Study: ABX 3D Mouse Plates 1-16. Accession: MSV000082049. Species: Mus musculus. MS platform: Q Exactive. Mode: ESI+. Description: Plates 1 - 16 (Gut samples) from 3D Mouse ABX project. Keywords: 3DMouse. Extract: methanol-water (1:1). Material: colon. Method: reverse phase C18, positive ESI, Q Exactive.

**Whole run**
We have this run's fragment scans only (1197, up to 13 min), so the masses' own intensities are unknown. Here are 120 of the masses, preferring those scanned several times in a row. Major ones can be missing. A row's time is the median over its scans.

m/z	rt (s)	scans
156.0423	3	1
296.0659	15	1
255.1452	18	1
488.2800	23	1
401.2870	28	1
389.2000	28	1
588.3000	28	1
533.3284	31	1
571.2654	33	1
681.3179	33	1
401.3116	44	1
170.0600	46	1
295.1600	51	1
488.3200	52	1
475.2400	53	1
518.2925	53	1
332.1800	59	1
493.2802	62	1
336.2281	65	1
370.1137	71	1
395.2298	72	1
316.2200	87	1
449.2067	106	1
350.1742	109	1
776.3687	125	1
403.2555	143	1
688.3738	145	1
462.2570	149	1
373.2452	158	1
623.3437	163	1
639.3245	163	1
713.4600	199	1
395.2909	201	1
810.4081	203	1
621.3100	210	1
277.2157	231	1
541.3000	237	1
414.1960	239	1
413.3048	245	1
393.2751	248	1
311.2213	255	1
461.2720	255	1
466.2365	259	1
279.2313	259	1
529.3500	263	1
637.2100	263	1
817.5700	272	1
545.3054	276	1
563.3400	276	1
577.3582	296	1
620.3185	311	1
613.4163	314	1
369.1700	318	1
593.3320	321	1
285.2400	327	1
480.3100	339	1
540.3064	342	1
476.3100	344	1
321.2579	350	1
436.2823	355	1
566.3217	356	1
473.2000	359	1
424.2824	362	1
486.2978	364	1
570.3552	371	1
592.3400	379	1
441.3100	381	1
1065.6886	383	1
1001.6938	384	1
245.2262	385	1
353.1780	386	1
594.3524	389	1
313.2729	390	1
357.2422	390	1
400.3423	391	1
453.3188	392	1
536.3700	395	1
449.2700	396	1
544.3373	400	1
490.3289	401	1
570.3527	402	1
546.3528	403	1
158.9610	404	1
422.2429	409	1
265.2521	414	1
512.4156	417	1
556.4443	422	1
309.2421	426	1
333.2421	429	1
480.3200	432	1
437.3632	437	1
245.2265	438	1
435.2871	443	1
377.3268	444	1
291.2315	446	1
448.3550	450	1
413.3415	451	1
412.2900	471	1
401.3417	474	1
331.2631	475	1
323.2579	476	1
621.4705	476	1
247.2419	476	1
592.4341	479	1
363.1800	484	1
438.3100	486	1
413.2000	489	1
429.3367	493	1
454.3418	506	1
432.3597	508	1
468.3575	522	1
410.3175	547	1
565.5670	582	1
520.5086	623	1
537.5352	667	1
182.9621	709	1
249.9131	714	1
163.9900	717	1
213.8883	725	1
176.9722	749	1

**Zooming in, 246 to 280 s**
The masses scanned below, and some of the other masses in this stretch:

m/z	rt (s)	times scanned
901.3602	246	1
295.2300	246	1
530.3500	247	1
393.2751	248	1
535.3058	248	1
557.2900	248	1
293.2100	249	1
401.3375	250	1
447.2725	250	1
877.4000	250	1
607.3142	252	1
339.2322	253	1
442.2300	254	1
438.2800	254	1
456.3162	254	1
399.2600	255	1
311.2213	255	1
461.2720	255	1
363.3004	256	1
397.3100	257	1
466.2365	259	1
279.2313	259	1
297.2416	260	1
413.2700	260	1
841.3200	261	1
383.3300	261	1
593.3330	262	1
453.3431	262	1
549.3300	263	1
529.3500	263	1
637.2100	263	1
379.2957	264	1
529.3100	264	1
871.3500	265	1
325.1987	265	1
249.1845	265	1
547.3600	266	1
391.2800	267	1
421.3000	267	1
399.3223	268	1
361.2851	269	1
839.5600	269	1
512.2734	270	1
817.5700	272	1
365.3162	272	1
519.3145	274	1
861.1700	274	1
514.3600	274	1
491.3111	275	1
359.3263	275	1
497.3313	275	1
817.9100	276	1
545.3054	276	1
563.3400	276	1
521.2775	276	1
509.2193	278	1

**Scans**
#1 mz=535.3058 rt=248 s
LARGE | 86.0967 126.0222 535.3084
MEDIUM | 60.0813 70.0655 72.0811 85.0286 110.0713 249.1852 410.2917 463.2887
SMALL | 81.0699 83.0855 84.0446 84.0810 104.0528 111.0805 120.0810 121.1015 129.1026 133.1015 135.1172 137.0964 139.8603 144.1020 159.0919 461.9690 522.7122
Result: Small ions: 159.0919 C10H11N2+, 144.1020 C7H14NO2+, 137.0964 C9H13O+, 135.1172 C10H15+, 133.1015 C10H13+, 129.1026 C6H13N2O+, 121.1015 C9H13+, 120.0810 C8H10N+, 111.0805 C7H11O+, 110.0713 C5H8N3+, 86.0967 C5H12N+, 85.0286 C4H5O2+, 84.0810 C5H10N+, 84.0446 C4H6NO+, 83.0855 C6H11+, 81.0699 C6H9+, 72.0811 C4H10N+, 70.0655 C4H8N+, 60.0813 C3H10N+. Commonly read as 120.0810 (phenylalanine immonium), 110.0713 (histidine immonium), 86.0967 (leucine or isoleucine immonium), though other structures fit. No confident formula. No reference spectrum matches.

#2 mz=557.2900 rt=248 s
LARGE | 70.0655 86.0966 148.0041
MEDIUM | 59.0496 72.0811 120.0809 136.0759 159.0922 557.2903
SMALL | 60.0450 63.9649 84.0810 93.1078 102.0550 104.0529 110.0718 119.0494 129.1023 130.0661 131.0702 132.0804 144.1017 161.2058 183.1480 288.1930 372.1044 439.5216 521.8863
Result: Small ions: 159.0922 C10H11N2+, 144.1017 C7H14NO2+, 136.0759 C8H10NO+, 132.0804 C9H10N+, 131.0702 C6H11O3+, 129.1023 C6H13N2O+, 120.0809 C8H10N+, 102.0550 C4H8NO2+, 86.0966 C5H12N+, 84.0810 C5H10N+, 72.0811 C4H10N+, 70.0655 C4H8N+, 60.0450 C2H6NO+, 59.0496 C3H7O+. Commonly read as 159.0922 (tryptophan immonium), 136.0759 (tyrosine immonium), 120.0809 (phenylalanine immonium), though other structures fit. No confident formula. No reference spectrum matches.

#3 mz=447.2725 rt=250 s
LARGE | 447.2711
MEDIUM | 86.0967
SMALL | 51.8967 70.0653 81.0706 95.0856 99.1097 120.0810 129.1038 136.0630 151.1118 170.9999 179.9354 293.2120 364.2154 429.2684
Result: Small ions: 151.1118 C10H15O+, 120.0810 C8H10N+, 95.0856 C7H11+, 86.0967 C5H12N+, 81.0706 C6H9+, 70.0653 C4H8N+. Commonly read as 86.0967 (leucine or isoleucine immonium), though other structures fit. No confident formula. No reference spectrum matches.

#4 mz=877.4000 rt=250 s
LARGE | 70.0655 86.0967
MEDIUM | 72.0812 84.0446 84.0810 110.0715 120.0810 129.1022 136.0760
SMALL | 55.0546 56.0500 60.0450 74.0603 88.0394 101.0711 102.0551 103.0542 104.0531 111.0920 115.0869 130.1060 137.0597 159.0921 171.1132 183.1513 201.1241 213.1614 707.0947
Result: Small ions: 159.0921 C10H11N2+, 136.0760 C8H10NO+, 129.1022 C6H13N2O+, 120.0810 C8H10N+, 110.0715 C5H8N3+, 102.0551 C4H8NO2+, 101.0711 C4H9N2O+, 86.0967 C5H12N+, 84.0810 C5H10N+, 84.0446 C4H6NO+, 74.0603 C3H8NO+, 72.0812 C4H10N+, 70.0655 C4H8N+, 60.0450 C2H6NO+, 56.0500 C3H6N+. Commonly read as 136.0760 (tyrosine immonium), 120.0810 (phenylalanine immonium), 110.0715 (histidine immonium), though other structures fit. No confident formula. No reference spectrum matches.

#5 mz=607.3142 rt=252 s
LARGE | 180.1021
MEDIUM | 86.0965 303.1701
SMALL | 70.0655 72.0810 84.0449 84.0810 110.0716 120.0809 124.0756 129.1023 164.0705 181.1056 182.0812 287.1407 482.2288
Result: C33H43N4O7+; most likely C33H42N4O7 as [M+H]+. No structure assigned. A better scan would help confirm this. (p = 0.73).
Peaks: 70.0655 = C4H8N+ | 72.0810 = C4H10N+ | 84.0810 = C5H10N+ | 86.0965 = C5H12N+ | 120.0809 = C8H10N+ | 124.0756 = C7H10NO+ | 164.0705 = C9H10NO2+ | 180.1021 = C10H14NO2+ | 182.0812 = C9H12NO3+ | 303.1701 = C17H23N2O3+

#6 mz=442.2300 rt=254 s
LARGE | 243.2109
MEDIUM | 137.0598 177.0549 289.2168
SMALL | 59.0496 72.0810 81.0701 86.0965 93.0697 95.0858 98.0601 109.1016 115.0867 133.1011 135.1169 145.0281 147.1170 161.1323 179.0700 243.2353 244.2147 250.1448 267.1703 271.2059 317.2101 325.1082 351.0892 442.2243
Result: Small ions: 161.1323 C12H17+, 135.1169 C10H15+, 95.0858 C7H11+, 86.0965 C5H12N+, 72.0810 C4H10N+. No confident formula. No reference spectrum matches.

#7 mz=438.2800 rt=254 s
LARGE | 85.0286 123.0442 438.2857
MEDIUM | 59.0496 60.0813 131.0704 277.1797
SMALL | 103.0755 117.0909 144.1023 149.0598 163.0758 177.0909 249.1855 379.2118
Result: Small ions: 144.1023 C7H14NO2+, 131.0704 C6H11O3+, 123.0442 C7H7O2+, 85.0286 C4H5O2+, 60.0813 C3H10N+, 59.0496 C3H7O+. Commonly read as 85.0286 (the acylcarnitine marker), though other structures fit. No confident formula. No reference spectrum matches.

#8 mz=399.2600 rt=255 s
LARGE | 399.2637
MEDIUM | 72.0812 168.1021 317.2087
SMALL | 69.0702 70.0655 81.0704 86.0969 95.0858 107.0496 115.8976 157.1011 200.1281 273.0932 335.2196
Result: Ion formula probably C22H36N2NaO3+. A better scan would help confirm this. (p = 0.67).
Chance of each structure for C22H36N2O3 [M+Na]+: COc1ccccc1C1(CC(=O)NCCCN(C)C)CCOC(C(C)C)C1 33% | something else 67%
Peaks: 69.0702 = C5H9+ | 70.0655 = C4H8N+ | 72.0812 = C4H10N+ | 81.0704 = C6H9+ | 86.0969 = C5H12N+ | 95.0858 = C7H11+ | 107.0496 = C7H7O+ | 157.1011 = C12H13+ | 168.1021 = C9H14NO2+ | 200.1281 = C10H18NO3+ | 317.2087 = C18H30NaO3+ | 399.2637 = precursor

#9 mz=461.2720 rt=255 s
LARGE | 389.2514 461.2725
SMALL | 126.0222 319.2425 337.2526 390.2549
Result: C21H42NaO9+; most likely C21H42O9 as [M+Na]+. No structure assigned. A better scan would help confirm this. (p = 0.91).
Chance of each structure for C21H42O9 [M+Na]+: CCCCCCOCCOCCOCCOCCOCCOCCOCCC(=O)O 35% | CC(O)COC(C)COC(C)COC(C)COC(C)COC(C)COCCC(=O)O 15% | something else 50%
Peaks: 389.2514 = C18H38NaO7+ | 461.2725 = precursor

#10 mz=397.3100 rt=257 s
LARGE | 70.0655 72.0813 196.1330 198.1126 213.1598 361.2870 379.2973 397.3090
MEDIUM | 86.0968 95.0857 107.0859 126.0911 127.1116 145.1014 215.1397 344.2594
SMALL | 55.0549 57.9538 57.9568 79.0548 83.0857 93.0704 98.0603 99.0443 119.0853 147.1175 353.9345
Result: Small ions: 147.1175 C11H15+, 145.1014 C11H13+, 127.1116 C8H15O+, 126.0911 C7H12NO+, 119.0853 C9H11+, 107.0859 C8H11+, 99.0443 C5H7O2+, 98.0603 C5H8NO+, 95.0857 C7H11+, 93.0704 C7H9+, 86.0968 C5H12N+, 83.0857 C6H11+, 79.0548 C6H7+, 72.0813 C4H10N+, 70.0655 C4H8N+, 55.0549 C4H7+. Commonly read as 86.0968 (leucine or isoleucine immonium), 70.0655 (proline immonium), though other structures fit. No confident formula. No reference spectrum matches.

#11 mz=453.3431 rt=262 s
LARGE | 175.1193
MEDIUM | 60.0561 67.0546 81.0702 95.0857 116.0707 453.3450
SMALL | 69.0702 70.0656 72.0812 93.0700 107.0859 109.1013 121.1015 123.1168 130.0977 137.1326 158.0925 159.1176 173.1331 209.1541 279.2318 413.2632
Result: Formula C24H44N4O4 ([M+H]+), rings plus double bonds: 5. No structure assigned.
Peaks: 67.0546 = C5H7+ | 70.0656 = C4H8N+ | 81.0702 = C6H9+ | 95.0857 = C7H11+ | 107.0859 = C8H11+ | 109.1013 = C8H13+ | 116.0707 = C5H10NO2+ | 123.1168 = C9H15+ | 130.0977 = C5H12N3O+ | 137.1326 = C10H17+ | 158.0925 = C6H12N3O2+ | 173.1331 = C13H17+ | 175.1193 = C6H15N4O2+ | 279.2318 = C18H31O2+ | 453.3450 = precursor

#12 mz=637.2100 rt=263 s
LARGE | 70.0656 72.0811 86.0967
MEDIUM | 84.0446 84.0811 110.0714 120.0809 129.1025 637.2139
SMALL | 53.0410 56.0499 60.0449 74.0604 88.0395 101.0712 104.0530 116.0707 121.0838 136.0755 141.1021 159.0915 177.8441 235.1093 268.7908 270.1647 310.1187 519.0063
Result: Small ions: 159.0915 C10H11N2+, 141.1021 C7H13N2O+, 136.0755 C8H10NO+, 129.1025 C6H13N2O+, 120.0809 C8H10N+, 116.0707 C5H10NO2+, 110.0714 C5H8N3+, 101.0712 C4H9N2O+, 88.0395 C3H6NO2+, 86.0967 C5H12N+, 84.0811 C5H10N+, 84.0446 C4H6NO+, 74.0604 C3H8NO+, 72.0811 C4H10N+, 70.0656 C4H8N+, 60.0449 C2H6NO+, 56.0499 C3H6N+. Commonly read as 120.0809 (phenylalanine immonium), 110.0714 (histidine immonium), 86.0967 (leucine or isoleucine immonium), though other structures fit. Candidate ion formulas, none certain: C26H33N6O13+, score 0.09. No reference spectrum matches.

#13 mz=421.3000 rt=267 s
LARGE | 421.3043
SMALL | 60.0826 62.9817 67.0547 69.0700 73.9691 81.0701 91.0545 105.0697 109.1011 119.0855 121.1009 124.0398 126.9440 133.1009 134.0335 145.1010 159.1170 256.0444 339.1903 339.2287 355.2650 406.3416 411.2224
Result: Small ions: 159.1170 C12H15+, 145.1010 C11H13+, 133.1009 C10H13+, 124.0398 C6H6NO2+, 121.1009 C9H13+, 119.0855 C9H11+, 109.1011 C8H13+, 105.0697 C8H9+, 91.0545 C7H7+, 81.0701 C6H9+, 69.0700 C5H9+, 67.0547 C5H7+. No confident formula. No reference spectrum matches.

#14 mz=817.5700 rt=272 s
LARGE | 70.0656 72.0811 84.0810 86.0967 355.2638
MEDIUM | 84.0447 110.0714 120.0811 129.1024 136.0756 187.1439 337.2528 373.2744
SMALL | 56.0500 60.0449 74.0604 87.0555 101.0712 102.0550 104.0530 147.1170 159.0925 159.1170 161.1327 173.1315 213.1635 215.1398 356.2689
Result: Small ions: 159.1170 C12H15+, 147.1170 C11H15+, 136.0756 C8H10NO+, 129.1024 C6H13N2O+, 120.0811 C8H10N+, 110.0714 C5H8N3+, 102.0550 C4H8NO2+, 101.0712 C4H9N2O+, 87.0555 C3H7N2O+, 86.0967 C5H12N+, 84.0810 C5H10N+, 84.0447 C4H6NO+, 74.0604 C3H8NO+, 72.0811 C4H10N+, 70.0656 C4H8N+, 56.0500 C3H6N+. Commonly read as 136.0756 (tyrosine immonium), 120.0811 (phenylalanine immonium), 110.0714 (histidine immonium), though other structures fit. No confident formula. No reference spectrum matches.

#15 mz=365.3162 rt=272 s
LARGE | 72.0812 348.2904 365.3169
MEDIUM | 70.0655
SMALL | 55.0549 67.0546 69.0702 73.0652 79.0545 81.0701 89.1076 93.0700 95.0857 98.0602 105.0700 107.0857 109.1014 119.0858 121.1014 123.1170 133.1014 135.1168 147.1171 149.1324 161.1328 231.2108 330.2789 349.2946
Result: Tentatively the lipid FA 18:3;O amide of putrescine (C22H40N2O2, [M+H]+). (p = 0.85).
Peaks: 55.0549 = C4H7+ | 67.0546 = C5H7+ | 70.0655 = C4H8N+ | 72.0812 = C4H10N+ | 73.0652 = C4H9O+ | 79.0545 = C6H7+ | 81.0701 = C6H9+ | 93.0700 = C7H9+ | 95.0857 = C7H11+ | 98.0602 = C5H8NO+ | 107.0857 = C8H11+ | 109.1014 = C8H13+ | 119.0858 = C9H11+ | 121.1014 = C9H13+ | 133.1014 = C10H13+ | 135.1168 = C10H15+ | 147.1171 = C11H15+ | 231.2108 = C17H27+ | 330.2789 = C22H36NO+ | 348.2904 = C22H38NO2+ | 365.3169 = precursor

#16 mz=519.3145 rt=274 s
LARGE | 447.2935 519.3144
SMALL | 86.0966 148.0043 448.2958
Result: Tentatively CCCCCCCOCCOCCOCCOCCOCCOCCOCCOCCC(=O)O (C24H48O10, [M+Na]+). A better scan would help confirm this. (p = 0.58).
Chance of each structure for C24H48O10 [M+Na]+: CCCCCCCOCCOCCOCCOCCOCCOCCOCCOCCC(=O)O 58% | something else 42%
Peaks: 447.2935 = C21H44NaO8+ | 519.3144 = precursor

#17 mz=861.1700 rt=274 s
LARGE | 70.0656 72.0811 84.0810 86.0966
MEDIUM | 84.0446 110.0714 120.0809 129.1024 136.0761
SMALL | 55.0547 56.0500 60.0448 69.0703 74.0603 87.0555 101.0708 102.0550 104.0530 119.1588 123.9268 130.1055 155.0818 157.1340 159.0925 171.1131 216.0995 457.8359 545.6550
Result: Small ions: 159.0925 C10H11N2+, 136.0761 C8H10NO+, 129.1024 C6H13N2O+, 120.0809 C8H10N+, 110.0714 C5H8N3+, 102.0550 C4H8NO2+, 101.0708 C4H9N2O+, 87.0555 C3H7N2O+, 86.0966 C5H12N+, 84.0810 C5H10N+, 84.0446 C4H6NO+, 74.0603 C3H8NO+, 72.0811 C4H10N+, 70.0656 C4H8N+, 69.0703 C5H9+, 56.0500 C3H6N+, 55.0547 C4H7+. Commonly read as 136.0761 (tyrosine immonium), 120.0809 (phenylalanine immonium), 110.0714 (histidine immonium), though other structures fit. No confident formula. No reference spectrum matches.

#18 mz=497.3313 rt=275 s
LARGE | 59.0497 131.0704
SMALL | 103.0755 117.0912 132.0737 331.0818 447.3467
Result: Elutes with scan 16, and the two masses fit one molecule, C24H48O10, as [M+Na]+ there and [M+H]+ here. That would make the ion C24H49O10+.
Chance of each structure for C24H48O10 [M+H]+: CC(O)COC(C)COC(C)COC(C)COC(C)COC(C)COC(C)COC(C)C(=O)O (in silico) 18% | CC(O)COC(C)COC(C)COC(C)C(=O)OC(C)COC(C)COC(C)COC(C)CO 5% | CC(O)COC(C)COC(C)COC(C)COC(C)COC(C)COC(C)COCCC(=O)O 4% | something else 73%
Peaks: 59.0497 = C3H7O+ | 103.0755 = C5H11O2+ | 117.0912 = C6H13O2+ | 131.0704 = C6H11O3+

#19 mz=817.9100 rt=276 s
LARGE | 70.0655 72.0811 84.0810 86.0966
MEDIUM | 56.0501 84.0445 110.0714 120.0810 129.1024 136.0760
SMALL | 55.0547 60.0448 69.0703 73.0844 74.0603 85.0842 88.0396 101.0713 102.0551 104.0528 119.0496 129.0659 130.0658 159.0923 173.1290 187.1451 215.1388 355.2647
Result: Small ions: 159.0923 C10H11N2+, 136.0760 C8H10NO+, 129.1024 C6H13N2O+, 120.0810 C8H10N+, 110.0714 C5H8N3+, 102.0551 C4H8NO2+, 101.0713 C4H9N2O+, 86.0966 C5H12N+, 84.0810 C5H10N+, 84.0445 C4H6NO+, 74.0603 C3H8NO+, 72.0811 C4H10N+, 70.0655 C4H8N+, 56.0501 C3H6N+. Commonly read as 136.0760 (tyrosine immonium), 120.0810 (phenylalanine immonium), 110.0714 (histidine immonium), though other structures fit. No confident formula. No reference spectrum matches.

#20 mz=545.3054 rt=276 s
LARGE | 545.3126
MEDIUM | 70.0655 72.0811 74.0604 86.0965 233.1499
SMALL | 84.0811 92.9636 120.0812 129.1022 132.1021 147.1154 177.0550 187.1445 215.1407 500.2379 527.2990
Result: Small ions: 132.1021 C6H14NO2+, 129.1022 C6H13N2O+, 120.0812 C8H10N+, 86.0965 C5H12N+, 84.0811 C5H10N+, 74.0604 C3H8NO+, 72.0811 C4H10N+, 70.0655 C4H8N+. Commonly read as 86.0965 (leucine or isoleucine immonium), 84.0811 (lysine or pipecolate immonium), 70.0655 (proline immonium), though other structures fit. Candidate ion formulas, none certain: C26H45N2O10+, score 0.23. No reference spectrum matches.

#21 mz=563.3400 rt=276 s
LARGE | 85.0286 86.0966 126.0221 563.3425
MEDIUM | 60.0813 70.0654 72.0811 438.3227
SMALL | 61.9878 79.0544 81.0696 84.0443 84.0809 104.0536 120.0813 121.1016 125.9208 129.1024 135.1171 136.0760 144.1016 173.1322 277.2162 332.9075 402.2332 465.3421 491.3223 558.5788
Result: Small ions: 173.1322 C13H17+, 136.0760 C8H10NO+, 135.1171 C10H15+, 129.1024 C6H13N2O+, 121.1016 C9H13+, 120.0813 C8H10N+, 86.0966 C5H12N+, 85.0286 C4H5O2+, 84.0809 C5H10N+, 84.0443 C4H6NO+, 81.0696 C6H9+, 79.0544 C6H7+, 72.0811 C4H10N+, 70.0654 C4H8N+, 60.0813 C3H10N+. Commonly read as 136.0760 (tyrosine immonium), 120.0813 (phenylalanine immonium), 86.0966 (leucine or isoleucine immonium), though other structures fit. No confident formula. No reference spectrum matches.

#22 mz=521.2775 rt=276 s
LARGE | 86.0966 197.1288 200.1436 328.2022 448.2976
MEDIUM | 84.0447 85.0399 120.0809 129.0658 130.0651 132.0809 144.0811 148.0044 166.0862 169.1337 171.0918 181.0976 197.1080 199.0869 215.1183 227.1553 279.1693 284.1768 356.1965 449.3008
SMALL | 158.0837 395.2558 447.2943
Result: Small ions: 171.0918 C11H11N2+, 169.1337 C9H17N2O+, 144.0811 C10H10N+, 132.0809 C9H10N+, 130.0651 C9H8N+, 129.0658 C5H9N2O2+, 120.0809 C8H10N+, 86.0966 C5H12N+, 85.0399 C3H5N2O+, 84.0447 C4H6NO+. Commonly read as 130.0651 (indole methylene), 120.0809 (phenylalanine immonium), 86.0966 (leucine or isoleucine immonium), though other structures fit. No confident formula. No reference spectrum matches.

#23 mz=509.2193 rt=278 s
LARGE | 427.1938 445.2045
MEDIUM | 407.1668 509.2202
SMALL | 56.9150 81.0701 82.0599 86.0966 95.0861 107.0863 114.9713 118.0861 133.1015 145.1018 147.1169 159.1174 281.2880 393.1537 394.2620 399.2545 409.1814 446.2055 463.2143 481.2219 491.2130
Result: Losses from the precursor: CH2O2 + H2O to 445.2045. Small ions: 159.1174 C12H15+, 147.1169 C11H15+, 133.1015 C10H13+, 86.0966 C5H12N+, 81.0701 C6H9+. No confident formula. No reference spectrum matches.

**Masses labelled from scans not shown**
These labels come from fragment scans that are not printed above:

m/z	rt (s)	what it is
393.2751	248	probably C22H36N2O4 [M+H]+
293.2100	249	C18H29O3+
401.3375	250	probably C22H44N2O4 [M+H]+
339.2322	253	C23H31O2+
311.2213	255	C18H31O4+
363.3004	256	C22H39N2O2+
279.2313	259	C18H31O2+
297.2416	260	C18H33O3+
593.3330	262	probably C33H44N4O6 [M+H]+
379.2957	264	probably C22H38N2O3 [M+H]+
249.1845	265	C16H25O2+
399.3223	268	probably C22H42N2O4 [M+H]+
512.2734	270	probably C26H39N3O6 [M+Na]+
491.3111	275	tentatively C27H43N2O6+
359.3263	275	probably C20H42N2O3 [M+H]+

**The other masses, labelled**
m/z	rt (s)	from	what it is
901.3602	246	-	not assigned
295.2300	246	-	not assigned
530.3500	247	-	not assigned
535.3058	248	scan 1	not assigned
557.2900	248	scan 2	not assigned
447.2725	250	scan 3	not assigned
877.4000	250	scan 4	not assigned
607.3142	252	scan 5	probably C33H42N4O7 [M+H]+
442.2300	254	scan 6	not assigned
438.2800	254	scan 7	not assigned
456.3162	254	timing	probably [M+NH4]+ of the molecule that gives 461.2720 (C21H42O9)
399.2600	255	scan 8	tentatively C22H36N2NaO3+
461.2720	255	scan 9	probably C21H42O9 [M+Na]+
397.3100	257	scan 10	not assigned
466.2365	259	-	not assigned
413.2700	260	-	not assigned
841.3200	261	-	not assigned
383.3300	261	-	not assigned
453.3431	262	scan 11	probably C24H44N4O4 [M+H]+
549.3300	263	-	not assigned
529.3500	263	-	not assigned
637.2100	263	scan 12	not assigned
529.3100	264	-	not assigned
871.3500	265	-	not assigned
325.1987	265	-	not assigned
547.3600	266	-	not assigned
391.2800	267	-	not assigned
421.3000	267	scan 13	not assigned
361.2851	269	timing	probably [M+H-H2O]+ of the molecule that gives 379.2957 (C22H38N2O3)
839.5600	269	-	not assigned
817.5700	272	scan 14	not assigned
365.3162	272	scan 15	tentatively FA 18:3;O amide of putrescine, C22H40N2O2 [M+H]+
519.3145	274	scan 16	tentatively CCCCCCCOCCOCCOCCOCCOCCOCCOCCOCCC(=O)O, C24H48O10 [M+Na]+, usually a lab contaminant
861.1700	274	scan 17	not assigned
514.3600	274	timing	probably [M+NH4]+ of the molecule that gives 519.3145 (tentatively CCCCCCCOCCOCCOCCOCCOCCOCCOCCOCCC(=O)O), usually a lab contaminant
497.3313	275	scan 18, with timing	probably [M+H]+ of the molecule that gives 519.3145 (tentatively CCCCCCCOCCOCCOCCOCCOCCOCCOCCOCCC(=O)O), usually a lab contaminant
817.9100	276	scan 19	not assigned
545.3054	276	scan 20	not assigned
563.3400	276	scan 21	not assigned
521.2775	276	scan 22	not assigned
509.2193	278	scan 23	not assigned

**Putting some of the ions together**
- At 255 s, 2 masses probably come from one molecule, C21H42O9: 461.2720 [M+Na]+ and 456.3162 [M+NH4]+.
- At 264 s, 2 masses probably come from one molecule, C22H38N2O3: 379.2957 [M+H]+ and 361.2851 [M+H-H2O]+.
- At 274 s, 3 masses probably come from one molecule, tentatively CCCCCCCOCCOCCOCCOCCOCCOCCOCCOCCC(=O)O (C24H48O10), usually a lab contaminant: 519.3145 [M+Na]+, 497.3313 [M+H]+ and 514.3600 [M+NH4]+.